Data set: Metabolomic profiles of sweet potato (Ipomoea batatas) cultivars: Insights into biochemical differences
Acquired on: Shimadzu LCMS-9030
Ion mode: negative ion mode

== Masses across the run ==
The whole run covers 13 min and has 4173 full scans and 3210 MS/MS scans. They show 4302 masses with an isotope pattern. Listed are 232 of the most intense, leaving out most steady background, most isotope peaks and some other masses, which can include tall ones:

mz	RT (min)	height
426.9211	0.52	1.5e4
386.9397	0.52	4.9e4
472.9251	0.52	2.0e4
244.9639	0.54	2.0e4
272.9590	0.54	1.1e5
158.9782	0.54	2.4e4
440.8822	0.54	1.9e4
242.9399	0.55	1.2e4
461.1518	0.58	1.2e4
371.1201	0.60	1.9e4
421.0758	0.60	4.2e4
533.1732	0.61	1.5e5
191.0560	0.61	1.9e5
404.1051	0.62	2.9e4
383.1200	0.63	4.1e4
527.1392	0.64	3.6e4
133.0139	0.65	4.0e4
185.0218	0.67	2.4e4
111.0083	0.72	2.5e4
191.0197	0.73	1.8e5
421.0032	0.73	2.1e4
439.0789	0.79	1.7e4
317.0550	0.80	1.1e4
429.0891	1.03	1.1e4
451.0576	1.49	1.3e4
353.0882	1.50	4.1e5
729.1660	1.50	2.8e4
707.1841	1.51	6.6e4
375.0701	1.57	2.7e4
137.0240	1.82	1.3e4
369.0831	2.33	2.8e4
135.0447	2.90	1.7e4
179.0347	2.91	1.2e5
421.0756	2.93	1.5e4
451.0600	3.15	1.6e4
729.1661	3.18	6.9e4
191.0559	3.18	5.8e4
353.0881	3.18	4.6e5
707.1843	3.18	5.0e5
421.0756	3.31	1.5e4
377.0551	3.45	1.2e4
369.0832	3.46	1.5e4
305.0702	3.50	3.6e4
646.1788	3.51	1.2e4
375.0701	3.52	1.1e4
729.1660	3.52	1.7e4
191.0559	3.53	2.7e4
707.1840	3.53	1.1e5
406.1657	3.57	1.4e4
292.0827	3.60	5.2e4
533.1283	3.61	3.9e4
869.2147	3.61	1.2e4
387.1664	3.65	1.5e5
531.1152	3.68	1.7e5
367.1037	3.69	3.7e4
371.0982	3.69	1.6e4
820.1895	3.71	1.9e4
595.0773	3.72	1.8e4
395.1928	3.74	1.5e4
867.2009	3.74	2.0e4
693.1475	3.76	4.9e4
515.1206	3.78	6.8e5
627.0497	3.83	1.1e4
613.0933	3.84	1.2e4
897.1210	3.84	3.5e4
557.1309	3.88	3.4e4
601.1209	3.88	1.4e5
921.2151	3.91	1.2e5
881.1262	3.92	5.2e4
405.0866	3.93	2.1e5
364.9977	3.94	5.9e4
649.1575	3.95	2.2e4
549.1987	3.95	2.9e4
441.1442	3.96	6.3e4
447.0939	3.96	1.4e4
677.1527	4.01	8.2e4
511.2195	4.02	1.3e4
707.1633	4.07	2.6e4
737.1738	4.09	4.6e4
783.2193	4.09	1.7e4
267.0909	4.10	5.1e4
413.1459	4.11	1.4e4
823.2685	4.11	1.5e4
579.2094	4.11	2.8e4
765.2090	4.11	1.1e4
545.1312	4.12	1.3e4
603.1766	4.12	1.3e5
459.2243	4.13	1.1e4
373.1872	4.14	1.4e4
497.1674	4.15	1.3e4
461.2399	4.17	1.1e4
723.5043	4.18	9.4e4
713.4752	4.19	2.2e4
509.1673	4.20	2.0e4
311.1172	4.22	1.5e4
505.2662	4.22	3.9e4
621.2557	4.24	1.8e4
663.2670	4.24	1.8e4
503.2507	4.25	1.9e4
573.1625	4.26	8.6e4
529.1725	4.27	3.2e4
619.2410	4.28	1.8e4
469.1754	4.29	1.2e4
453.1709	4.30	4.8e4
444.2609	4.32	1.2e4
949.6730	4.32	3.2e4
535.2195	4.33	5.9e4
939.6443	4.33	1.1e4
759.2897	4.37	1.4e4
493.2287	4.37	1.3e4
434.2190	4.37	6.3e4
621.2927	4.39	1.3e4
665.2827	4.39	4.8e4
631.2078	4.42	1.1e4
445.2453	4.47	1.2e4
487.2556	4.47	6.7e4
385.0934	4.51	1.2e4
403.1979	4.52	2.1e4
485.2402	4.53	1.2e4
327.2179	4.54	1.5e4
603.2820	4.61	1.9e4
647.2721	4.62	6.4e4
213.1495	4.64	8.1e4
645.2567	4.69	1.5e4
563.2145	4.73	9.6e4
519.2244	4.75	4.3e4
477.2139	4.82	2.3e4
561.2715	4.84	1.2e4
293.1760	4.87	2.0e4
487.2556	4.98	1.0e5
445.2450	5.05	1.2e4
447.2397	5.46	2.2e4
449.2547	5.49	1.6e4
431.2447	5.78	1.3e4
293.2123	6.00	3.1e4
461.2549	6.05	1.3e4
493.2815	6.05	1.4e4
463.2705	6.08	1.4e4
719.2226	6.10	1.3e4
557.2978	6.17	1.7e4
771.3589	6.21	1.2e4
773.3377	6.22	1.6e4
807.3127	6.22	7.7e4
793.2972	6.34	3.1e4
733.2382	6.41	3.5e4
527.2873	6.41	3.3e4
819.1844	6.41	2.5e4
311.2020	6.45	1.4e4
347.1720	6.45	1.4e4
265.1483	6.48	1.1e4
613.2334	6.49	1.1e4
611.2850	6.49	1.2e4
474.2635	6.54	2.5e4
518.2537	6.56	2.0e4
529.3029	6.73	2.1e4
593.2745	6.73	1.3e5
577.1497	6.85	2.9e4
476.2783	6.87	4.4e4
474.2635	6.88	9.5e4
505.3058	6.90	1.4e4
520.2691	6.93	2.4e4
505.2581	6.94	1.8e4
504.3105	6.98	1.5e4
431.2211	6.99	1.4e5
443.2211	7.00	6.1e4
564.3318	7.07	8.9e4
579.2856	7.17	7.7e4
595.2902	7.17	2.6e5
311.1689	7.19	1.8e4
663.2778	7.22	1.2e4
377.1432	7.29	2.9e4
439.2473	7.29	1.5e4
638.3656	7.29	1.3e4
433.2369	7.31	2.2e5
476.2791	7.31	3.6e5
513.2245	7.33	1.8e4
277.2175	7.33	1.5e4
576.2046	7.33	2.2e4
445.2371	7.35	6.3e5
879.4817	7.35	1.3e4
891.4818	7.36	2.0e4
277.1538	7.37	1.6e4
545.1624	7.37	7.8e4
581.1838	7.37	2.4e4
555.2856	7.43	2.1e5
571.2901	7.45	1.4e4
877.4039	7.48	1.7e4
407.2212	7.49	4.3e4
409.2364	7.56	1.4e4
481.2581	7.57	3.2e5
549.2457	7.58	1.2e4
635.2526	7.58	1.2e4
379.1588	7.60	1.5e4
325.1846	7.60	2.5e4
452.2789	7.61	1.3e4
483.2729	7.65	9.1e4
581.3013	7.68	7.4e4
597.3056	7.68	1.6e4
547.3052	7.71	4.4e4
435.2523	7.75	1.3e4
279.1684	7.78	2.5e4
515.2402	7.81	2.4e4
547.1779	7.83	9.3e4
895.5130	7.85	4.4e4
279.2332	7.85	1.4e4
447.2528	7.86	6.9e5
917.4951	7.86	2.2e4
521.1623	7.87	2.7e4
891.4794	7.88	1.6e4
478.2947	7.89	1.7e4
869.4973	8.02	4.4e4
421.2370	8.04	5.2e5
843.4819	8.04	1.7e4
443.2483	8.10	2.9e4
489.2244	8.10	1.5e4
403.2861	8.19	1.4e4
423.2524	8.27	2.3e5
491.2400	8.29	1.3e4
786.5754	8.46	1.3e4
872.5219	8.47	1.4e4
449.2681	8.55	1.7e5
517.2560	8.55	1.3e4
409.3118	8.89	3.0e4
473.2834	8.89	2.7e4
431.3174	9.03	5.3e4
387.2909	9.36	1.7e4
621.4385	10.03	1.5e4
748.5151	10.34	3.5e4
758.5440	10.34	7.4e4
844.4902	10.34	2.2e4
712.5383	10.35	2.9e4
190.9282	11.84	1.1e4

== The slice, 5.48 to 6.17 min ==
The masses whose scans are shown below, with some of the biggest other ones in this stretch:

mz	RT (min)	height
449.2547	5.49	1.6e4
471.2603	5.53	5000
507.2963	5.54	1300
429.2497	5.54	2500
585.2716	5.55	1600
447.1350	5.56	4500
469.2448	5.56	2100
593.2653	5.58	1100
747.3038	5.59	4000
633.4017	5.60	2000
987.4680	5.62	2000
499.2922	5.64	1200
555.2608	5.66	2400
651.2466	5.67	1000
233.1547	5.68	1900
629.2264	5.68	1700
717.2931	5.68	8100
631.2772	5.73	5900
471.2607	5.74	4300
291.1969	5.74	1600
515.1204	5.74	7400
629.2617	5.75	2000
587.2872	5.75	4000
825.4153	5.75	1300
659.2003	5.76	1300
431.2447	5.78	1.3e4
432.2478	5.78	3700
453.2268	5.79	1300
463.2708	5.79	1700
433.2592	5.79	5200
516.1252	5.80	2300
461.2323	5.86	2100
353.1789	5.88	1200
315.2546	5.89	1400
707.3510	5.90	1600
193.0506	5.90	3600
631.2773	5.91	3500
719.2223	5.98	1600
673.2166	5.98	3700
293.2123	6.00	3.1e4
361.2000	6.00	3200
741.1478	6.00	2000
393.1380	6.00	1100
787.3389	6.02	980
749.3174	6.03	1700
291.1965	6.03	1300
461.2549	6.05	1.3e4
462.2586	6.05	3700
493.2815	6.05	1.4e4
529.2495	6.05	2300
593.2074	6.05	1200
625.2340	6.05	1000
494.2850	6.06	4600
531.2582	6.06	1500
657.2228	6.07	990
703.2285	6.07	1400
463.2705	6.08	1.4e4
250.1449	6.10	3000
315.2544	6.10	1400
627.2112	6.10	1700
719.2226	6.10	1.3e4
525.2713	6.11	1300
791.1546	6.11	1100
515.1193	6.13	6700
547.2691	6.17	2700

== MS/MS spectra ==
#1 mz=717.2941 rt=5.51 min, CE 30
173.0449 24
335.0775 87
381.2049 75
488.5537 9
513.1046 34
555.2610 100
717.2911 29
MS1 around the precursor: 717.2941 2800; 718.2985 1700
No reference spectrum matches. Candidate ion formulas, none certain: C40H45O12-, score 0.26.

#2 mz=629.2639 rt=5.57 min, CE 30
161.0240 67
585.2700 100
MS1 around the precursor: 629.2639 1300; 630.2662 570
Best ion formula, uncertain: C34H37N4O8-. Estimated probability 0.54.
Structure candidates for C34H38N4O8 [M-H]-, most likely first: Brassica napus non-fluorescent chlorophyll catabolite 3, C=CC1=C(C)C(Cc2[nH]c(C3c4[nH]c(Cc5[nH]c(C=O)c(C)c5CCO)c(C)c4C(=O)C3C(=O)O)c(CCC(=O)O)c2C)NC1=O, p=0.12; Cittilin A, CCC(C)C1NC(=O)C(N)Cc2ccc(OC)c(c2)-c2cc3cc(c2O)Oc2ccc(cc2)CC(C(=O)O)NC(=O)C(C3)NC1=O, p=0.04; none of these, p=0.84
Assigned peaks: 161.0240 C9H5O3-; 585.2700 C33H37N4O6-

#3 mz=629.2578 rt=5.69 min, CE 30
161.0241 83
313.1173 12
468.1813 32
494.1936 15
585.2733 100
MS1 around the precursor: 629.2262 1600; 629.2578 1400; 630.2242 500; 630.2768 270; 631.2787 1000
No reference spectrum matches. Candidate ion formulas, none certain: C27H42N4O11P-, score 0.10. The spectrum may be mixed.

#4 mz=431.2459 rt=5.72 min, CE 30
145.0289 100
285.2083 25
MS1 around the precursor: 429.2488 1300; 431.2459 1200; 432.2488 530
Composition C25H35O6-; not identified further. Estimated probability 0.99.
Assigned peaks: 145.0289 C9H5O2-; 285.2083 C16H29O4-

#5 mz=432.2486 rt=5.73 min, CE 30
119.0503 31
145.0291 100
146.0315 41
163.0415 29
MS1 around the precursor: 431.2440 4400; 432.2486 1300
Composition C25H35O6-; not identified further. What was isolated is the M+1 isotope of that ion. Estimated probability 0.97.

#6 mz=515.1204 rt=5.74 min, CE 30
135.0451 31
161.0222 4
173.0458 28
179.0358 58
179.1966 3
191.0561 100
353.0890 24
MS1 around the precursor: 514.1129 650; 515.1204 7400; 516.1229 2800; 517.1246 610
Likely 3,4-di-O-caffeoylquinic acid, O=C(C=Cc1ccc(O)c(O)c1)OC1CC(O)(C(=O)O)CC(O)C1OC(=O)C=Cc1ccc(O)c(O)c1 (C25H24O12, [M-H]-). Estimated probability 0.70. Likely class: Organooxygen compounds.
Structure candidates for C25H24O12 [M-H]-, most likely first: 3,4-di-O-caffeoylquinic acid, O=C(C=Cc1ccc(O)c(O)c1)OC1CC(O)(C(=O)O)CC(O)C1OC(=O)C=Cc1ccc(O)c(O)c1, p=0.70; Isochlorogenic acid A, O=C(C=Cc1ccc(O)c(O)c1)OC1CC(O)(C(=O)O)CC(OC(=O)C=Cc2ccc(O)c(O)c2)C1O, p=0.05; none of these, p=0.25
Assigned peaks: 135.0451 C8H7O2- (*C=Cc1ccc(O)c(O)c1); 173.0458 C7H9O5-; 179.0358 C9H7O4- caffeate; 191.0561 C7H11O6- quinate; 353.0890 C16H17O9-

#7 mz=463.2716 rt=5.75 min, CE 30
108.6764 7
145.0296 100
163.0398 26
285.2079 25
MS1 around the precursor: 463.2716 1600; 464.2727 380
Best ion formula, uncertain: C26H39O7-. Estimated probability 0.73.
Assigned peaks: 145.0296 C9H5O2-; 163.0398 C9H7O3-; 285.2079 C16H29O4-

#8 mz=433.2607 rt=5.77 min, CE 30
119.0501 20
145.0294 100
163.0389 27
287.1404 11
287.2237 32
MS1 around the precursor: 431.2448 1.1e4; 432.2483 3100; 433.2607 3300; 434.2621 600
Composition C25H37O6-; not identified further. Estimated probability 1.00.
Assigned peaks: 119.0501 C8H7O-; 145.0294 C9H5O2-; 163.0389 C9H7O3-; 287.2237 C16H31O4-

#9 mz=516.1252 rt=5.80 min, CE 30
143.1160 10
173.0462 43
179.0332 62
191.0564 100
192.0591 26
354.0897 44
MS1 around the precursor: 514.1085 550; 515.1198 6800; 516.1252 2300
Likely 3,4-di-O-caffeoylquinic acid, O=C(C=Cc1ccc(O)c(O)c1)OC1CC(O)(C(=O)O)CC(O)C1OC(=O)C=Cc1ccc(O)c(O)c1 (C25H24O12, [M-H]-). Estimated probability 0.71. Likely class: Organooxygen compounds. What was isolated is the M+1 isotope of that ion.

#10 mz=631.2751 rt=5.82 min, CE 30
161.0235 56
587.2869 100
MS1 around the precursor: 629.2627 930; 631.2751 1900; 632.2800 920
Best ion formula, uncertain: C33H43O12-. Estimated probability 0.67.
Assigned peaks: 161.0235 C9H5O3-; 587.2869 C32H43O10-

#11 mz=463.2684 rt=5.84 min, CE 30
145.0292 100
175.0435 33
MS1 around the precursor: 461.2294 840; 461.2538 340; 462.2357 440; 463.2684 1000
Best ion formula, uncertain: C26H39O7-. This scan alone may not settle the call. Estimated probability 0.72.
Assigned peaks: 145.0292 C9H5O2-

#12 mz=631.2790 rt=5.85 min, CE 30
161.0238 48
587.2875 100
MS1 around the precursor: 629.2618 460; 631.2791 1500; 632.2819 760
Best ion formula, uncertain: C33H43O12-. Estimated probability 0.67.
Assigned peaks: 161.0238 C9H5O3-; 587.2875 C32H43O10-

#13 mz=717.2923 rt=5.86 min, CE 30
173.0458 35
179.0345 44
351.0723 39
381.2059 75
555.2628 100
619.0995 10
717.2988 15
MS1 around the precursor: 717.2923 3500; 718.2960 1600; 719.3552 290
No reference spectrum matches. Candidate ion formulas, none certain: C33H50O15P-, score 0.35.

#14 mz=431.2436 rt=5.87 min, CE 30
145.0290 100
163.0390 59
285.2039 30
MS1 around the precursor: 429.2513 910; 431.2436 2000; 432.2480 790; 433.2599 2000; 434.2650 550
Composition C25H35O6-; not identified further. Estimated probability 0.99.
Assigned peaks: 145.0290 C9H5O2-; 163.0390 C9H7O3-

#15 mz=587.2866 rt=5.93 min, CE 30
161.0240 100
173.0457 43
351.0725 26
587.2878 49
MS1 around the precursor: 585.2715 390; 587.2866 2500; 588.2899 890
Elutes with scan 10, which has this ion among its fragments, so it may be a piece broken off in the ion source. Without that clue: Best ion formula, uncertain: C32H43O10-. Estimated probability 0.53.
Assigned peaks: 161.0240 C9H5O3-; 173.0457 C7H9O5-; 351.0725 C16H15O9-; 587.2878 C32H43O10- precursor

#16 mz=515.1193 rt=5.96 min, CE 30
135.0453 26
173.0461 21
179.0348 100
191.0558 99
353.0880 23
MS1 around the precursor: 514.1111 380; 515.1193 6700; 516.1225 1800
Likely 3,4-di-O-caffeoylquinic acid, O=C(C=Cc1ccc(O)c(O)c1)OC1CC(O)(C(=O)O)CC(O)C1OC(=O)C=Cc1ccc(O)c(O)c1 (C25H24O12, [M-H]-). Estimated probability 0.70. Likely class: Organooxygen compounds.
Structure candidates for C25H24O12 [M-H]-, most likely first: 3,4-di-O-caffeoylquinic acid, O=C(C=Cc1ccc(O)c(O)c1)OC1CC(O)(C(=O)O)CC(O)C1OC(=O)C=Cc1ccc(O)c(O)c1, p=0.70; Isochlorogenic acid A, O=C(C=Cc1ccc(O)c(O)c1)OC1CC(O)(C(=O)O)CC(OC(=O)C=Cc2ccc(O)c(O)c2)C1O, p=0.05; none of these, p=0.25
Assigned peaks: 135.0453 C8H7O2- (*C=Cc1ccc(O)c(O)c1); 173.0461 C7H9O5-; 179.0348 C9H7O4- caffeate; 191.0558 C7H11O6- quinate; 353.0880 C16H17O9-

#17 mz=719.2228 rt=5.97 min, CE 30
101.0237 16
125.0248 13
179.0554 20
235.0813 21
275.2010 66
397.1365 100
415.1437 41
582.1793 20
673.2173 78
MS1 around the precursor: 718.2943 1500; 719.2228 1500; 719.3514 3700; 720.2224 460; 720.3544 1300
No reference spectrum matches. Candidate ion formulas, none certain: C27H43O22-, score 0.50; C34H40ClN2O13-, score 0.13. If C27H43O22-: peaks explained: 673.2173 C26H41O20-, 415.1437 C15H27O13-, 397.1365 C15H25O12-, 275.2010 C18H27O2-, 235.0813 C9H15O7-, 179.0554 C6H11O6-, 125.0248 C6H5O3-, 101.0237 C4H5O3-. Precursor loses CH2O2 to 673.2173. The spectrum may be mixed.

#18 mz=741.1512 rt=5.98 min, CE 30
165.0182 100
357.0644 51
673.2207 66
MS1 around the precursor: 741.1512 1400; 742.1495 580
Best ion formula, uncertain: C38H29O16-. This scan alone may not settle the call.

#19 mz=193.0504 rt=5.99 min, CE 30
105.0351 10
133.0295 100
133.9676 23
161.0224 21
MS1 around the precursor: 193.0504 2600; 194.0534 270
Composition C10H9O4-; not identified further. Estimated probability 1.00.
Assigned peaks: 105.0351 C7H5O-; 133.0295 C8H5O2-

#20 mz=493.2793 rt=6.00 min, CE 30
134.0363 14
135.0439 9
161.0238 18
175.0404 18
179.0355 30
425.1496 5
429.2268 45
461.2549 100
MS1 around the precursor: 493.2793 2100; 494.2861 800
C27H41O8-; most likely C27H42O8 as [M-H]-. No structure assigned. Estimated probability 0.72.
Assigned peaks: 134.0363 C8H6O2-•; 161.0238 C9H5O3-; 175.0404 C10H7O3-; 179.0355 C9H7O4-; 429.2268 C25H33O6-; 461.2549 C26H37O7-

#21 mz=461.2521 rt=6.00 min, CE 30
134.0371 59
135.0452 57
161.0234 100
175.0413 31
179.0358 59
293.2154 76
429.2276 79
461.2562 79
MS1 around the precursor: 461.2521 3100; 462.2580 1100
Appears at about the same time as scan 20, which has this ion among its fragments, so it may be a piece formed before the scan. Without that clue: Best ion formula, uncertain: C26H37O7-. Estimated probability 0.51.
Assigned peaks: 134.0371 C8H6O2-•; 135.0452 C8H7O2-; 161.0234 C9H5O3-; 179.0358 C9H7O4-; 429.2276 C25H33O6-; 461.2562 C26H37O7- precursor

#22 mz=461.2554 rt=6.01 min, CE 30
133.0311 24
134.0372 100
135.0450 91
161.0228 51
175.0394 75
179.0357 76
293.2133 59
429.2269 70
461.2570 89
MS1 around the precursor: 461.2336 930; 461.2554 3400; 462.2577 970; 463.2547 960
Appears at about the same time as scan 20, which has this ion among its fragments, so it may be a piece broken off in the ion source. Going by this scan only: Best ion formula, uncertain: C26H37O7-. Estimated probability 0.51.
Assigned peaks: 134.0372 C8H6O2-•; 135.0450 C8H7O2-; 175.0394 C10H7O3-; 179.0357 C9H7O4-; 293.2133 C18H29O3-; 429.2269 C25H33O6-; 461.2570 C26H37O7- precursor

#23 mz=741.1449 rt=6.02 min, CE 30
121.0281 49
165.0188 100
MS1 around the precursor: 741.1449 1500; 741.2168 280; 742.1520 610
[M-H]- of C38H30O16; best candidate, uncertain: O=C(O)c1ccc(C(=O)OCCOC(=O)c2ccc(C(=O)OCCOC(=O)c3ccc(C(=O)OCCOC(=O)c4ccc(C(=O)O)cc4)cc3)cc2)cc1. Estimated probability 0.55.
Structure candidates for C38H30O16 [M-H]-, most likely first: O=C(O)c1ccc(C(=O)OCCOC(=O)c2ccc(C(=O)OCCOC(=O)c3ccc(C(=O)OCCOC(=O)c4ccc(C(=O)O)cc4)cc3)cc2)cc1, p=0.55; O=C(O)c1cccc(C(=O)OCCOC(=O)c2cccc(C(=O)OCCOC(=O)c3cccc(C(=O)OCCOC(=O)c4cccc(C(=O)O)c4)c3)c2)c1 (in silico), p=0.03; none of these, p=0.42
Assigned peaks: 165.0188 C8H5O4-

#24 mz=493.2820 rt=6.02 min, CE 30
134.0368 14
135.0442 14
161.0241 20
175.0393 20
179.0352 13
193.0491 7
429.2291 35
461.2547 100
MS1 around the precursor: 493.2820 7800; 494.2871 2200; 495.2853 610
C27H41O8-; most likely C27H42O8 as [M-H]-. No structure assigned. Estimated probability 0.72.
Assigned peaks: 134.0368 C8H6O2-•; 135.0442 C8H7O2-; 161.0241 C9H5O3-; 175.0393 C10H7O3-; 179.0352 C9H7O4-; 429.2291 C25H33O6-; 461.2547 C26H37O7-

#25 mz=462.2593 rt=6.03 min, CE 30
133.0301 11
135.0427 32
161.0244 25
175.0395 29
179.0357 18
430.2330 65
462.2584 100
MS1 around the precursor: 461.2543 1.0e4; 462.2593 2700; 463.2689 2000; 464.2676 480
Best ion formula, uncertain: C26H37O7-. What was isolated is the M+1 isotope of that ion. Estimated probability 0.81.

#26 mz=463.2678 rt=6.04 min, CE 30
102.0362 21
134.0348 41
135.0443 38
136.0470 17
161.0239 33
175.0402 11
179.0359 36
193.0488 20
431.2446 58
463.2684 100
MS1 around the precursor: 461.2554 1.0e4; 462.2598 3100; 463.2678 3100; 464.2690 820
Best ion formula, uncertain: C26H39O7-. This scan alone may not settle the call. Estimated probability 0.80.
Assigned peaks: 135.0443 C8H7O2-; 161.0239 C9H5O3-; 175.0402 C10H7O3-; 431.2446 C25H35O6-; 463.2684 C26H39O7- precursor

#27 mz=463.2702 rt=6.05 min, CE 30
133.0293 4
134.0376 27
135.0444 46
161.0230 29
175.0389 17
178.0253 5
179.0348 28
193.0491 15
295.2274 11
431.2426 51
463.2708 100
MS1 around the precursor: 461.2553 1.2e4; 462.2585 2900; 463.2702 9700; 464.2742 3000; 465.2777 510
Best ion formula, uncertain: C26H39O7-. This scan alone may not settle the call. Estimated probability 0.80.
Assigned peaks: 133.0293 C8H5O2-; 134.0376 C8H6O2-•; 135.0444 C8H7O2-; 175.0389 C10H7O3-; 179.0348 C9H7O4-; 295.2274 C18H31O3-; 431.2426 C25H35O6-; 463.2708 C26H39O7- precursor

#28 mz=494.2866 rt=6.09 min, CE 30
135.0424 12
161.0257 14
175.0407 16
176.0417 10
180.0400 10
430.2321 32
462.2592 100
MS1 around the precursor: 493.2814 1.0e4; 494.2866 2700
Best ion formula, uncertain: C27H41O8-. What was isolated is the M+1 isotope of that ion. Estimated probability 0.75.

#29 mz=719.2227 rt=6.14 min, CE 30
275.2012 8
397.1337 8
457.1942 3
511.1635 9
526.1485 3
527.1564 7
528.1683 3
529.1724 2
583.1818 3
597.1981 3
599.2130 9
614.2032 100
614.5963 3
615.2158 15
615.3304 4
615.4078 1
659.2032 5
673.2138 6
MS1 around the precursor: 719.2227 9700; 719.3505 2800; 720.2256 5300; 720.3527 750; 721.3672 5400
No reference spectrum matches. Candidate ion formulas, none certain: C45H36O7P-, score 0.24.

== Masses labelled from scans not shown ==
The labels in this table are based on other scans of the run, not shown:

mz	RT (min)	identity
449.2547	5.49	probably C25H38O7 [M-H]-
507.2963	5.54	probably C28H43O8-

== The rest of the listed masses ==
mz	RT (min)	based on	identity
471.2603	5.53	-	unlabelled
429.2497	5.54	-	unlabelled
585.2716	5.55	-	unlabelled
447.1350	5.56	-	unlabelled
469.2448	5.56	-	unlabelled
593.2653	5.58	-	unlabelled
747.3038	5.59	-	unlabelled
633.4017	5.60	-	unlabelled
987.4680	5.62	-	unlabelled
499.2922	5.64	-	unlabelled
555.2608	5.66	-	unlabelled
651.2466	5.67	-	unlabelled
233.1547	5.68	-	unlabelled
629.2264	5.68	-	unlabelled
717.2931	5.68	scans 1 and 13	unlabelled
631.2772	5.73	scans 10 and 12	tentatively C33H43O12-
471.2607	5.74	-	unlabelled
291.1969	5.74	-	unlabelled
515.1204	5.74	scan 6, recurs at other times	likely 3,4-di-O-caffeoylquinic acid, C25H24O12 [M-H]- (perhaps background, or a peak's tail)
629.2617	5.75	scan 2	tentatively C34H37N4O8-
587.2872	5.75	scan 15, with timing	C32H43O10-, probably an in-source fragment of the molecule that gives 631.2772 (tentatively C33H43O12-)
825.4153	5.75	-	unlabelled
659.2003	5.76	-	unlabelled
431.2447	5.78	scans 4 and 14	C25H35O6-
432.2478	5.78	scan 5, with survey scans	probably an isotope peak of 431.2447
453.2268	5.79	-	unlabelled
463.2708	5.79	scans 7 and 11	tentatively C26H39O7-
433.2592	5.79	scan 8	C25H37O6-
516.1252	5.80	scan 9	perhaps an isotope peak of C25H23O12-
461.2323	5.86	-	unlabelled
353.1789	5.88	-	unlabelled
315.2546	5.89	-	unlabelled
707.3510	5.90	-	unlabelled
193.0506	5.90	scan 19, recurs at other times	C10H9O4- (perhaps background, or a peak's tail)
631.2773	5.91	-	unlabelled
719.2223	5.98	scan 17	unlabelled
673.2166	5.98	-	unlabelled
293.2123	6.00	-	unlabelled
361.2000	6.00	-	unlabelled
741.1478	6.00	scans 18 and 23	tentatively O=C(O)c1ccc(C(=O)OCCOC(=O)c2ccc(C(=O)OCCOC(=O)c3ccc(C(=O)OCCOC(=O)c4ccc(C(=O)O)cc4)cc3)cc2)cc1, C38H30O16 [M-H]-, usually a lab contaminant
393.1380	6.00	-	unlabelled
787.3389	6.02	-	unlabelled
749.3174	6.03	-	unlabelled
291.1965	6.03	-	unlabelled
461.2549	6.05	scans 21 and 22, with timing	C26H37O7-, probably an in-source fragment of the molecule that gives 493.2815 (C27H42O8)
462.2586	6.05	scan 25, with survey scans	probably an isotope peak of 461.2549
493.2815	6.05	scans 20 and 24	probably C27H42O8 [M-H]-
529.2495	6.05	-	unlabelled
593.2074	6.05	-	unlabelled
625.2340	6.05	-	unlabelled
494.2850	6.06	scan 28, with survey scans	probably an isotope peak of 493.2815
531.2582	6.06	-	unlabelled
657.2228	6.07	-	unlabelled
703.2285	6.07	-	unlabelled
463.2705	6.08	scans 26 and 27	tentatively C26H39O7-
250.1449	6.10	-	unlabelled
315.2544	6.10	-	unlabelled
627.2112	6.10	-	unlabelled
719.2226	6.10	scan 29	unlabelled
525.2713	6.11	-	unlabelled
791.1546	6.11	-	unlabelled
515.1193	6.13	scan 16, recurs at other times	likely 3,4-di-O-caffeoylquinic acid, C25H24O12 [M-H]- (perhaps background, or a peak's tail)
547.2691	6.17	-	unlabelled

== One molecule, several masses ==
- At 6.05 min, 2 masses probably come from one molecule, C27H42O8: 493.2815 [M-H]- and 461.2549 fragment.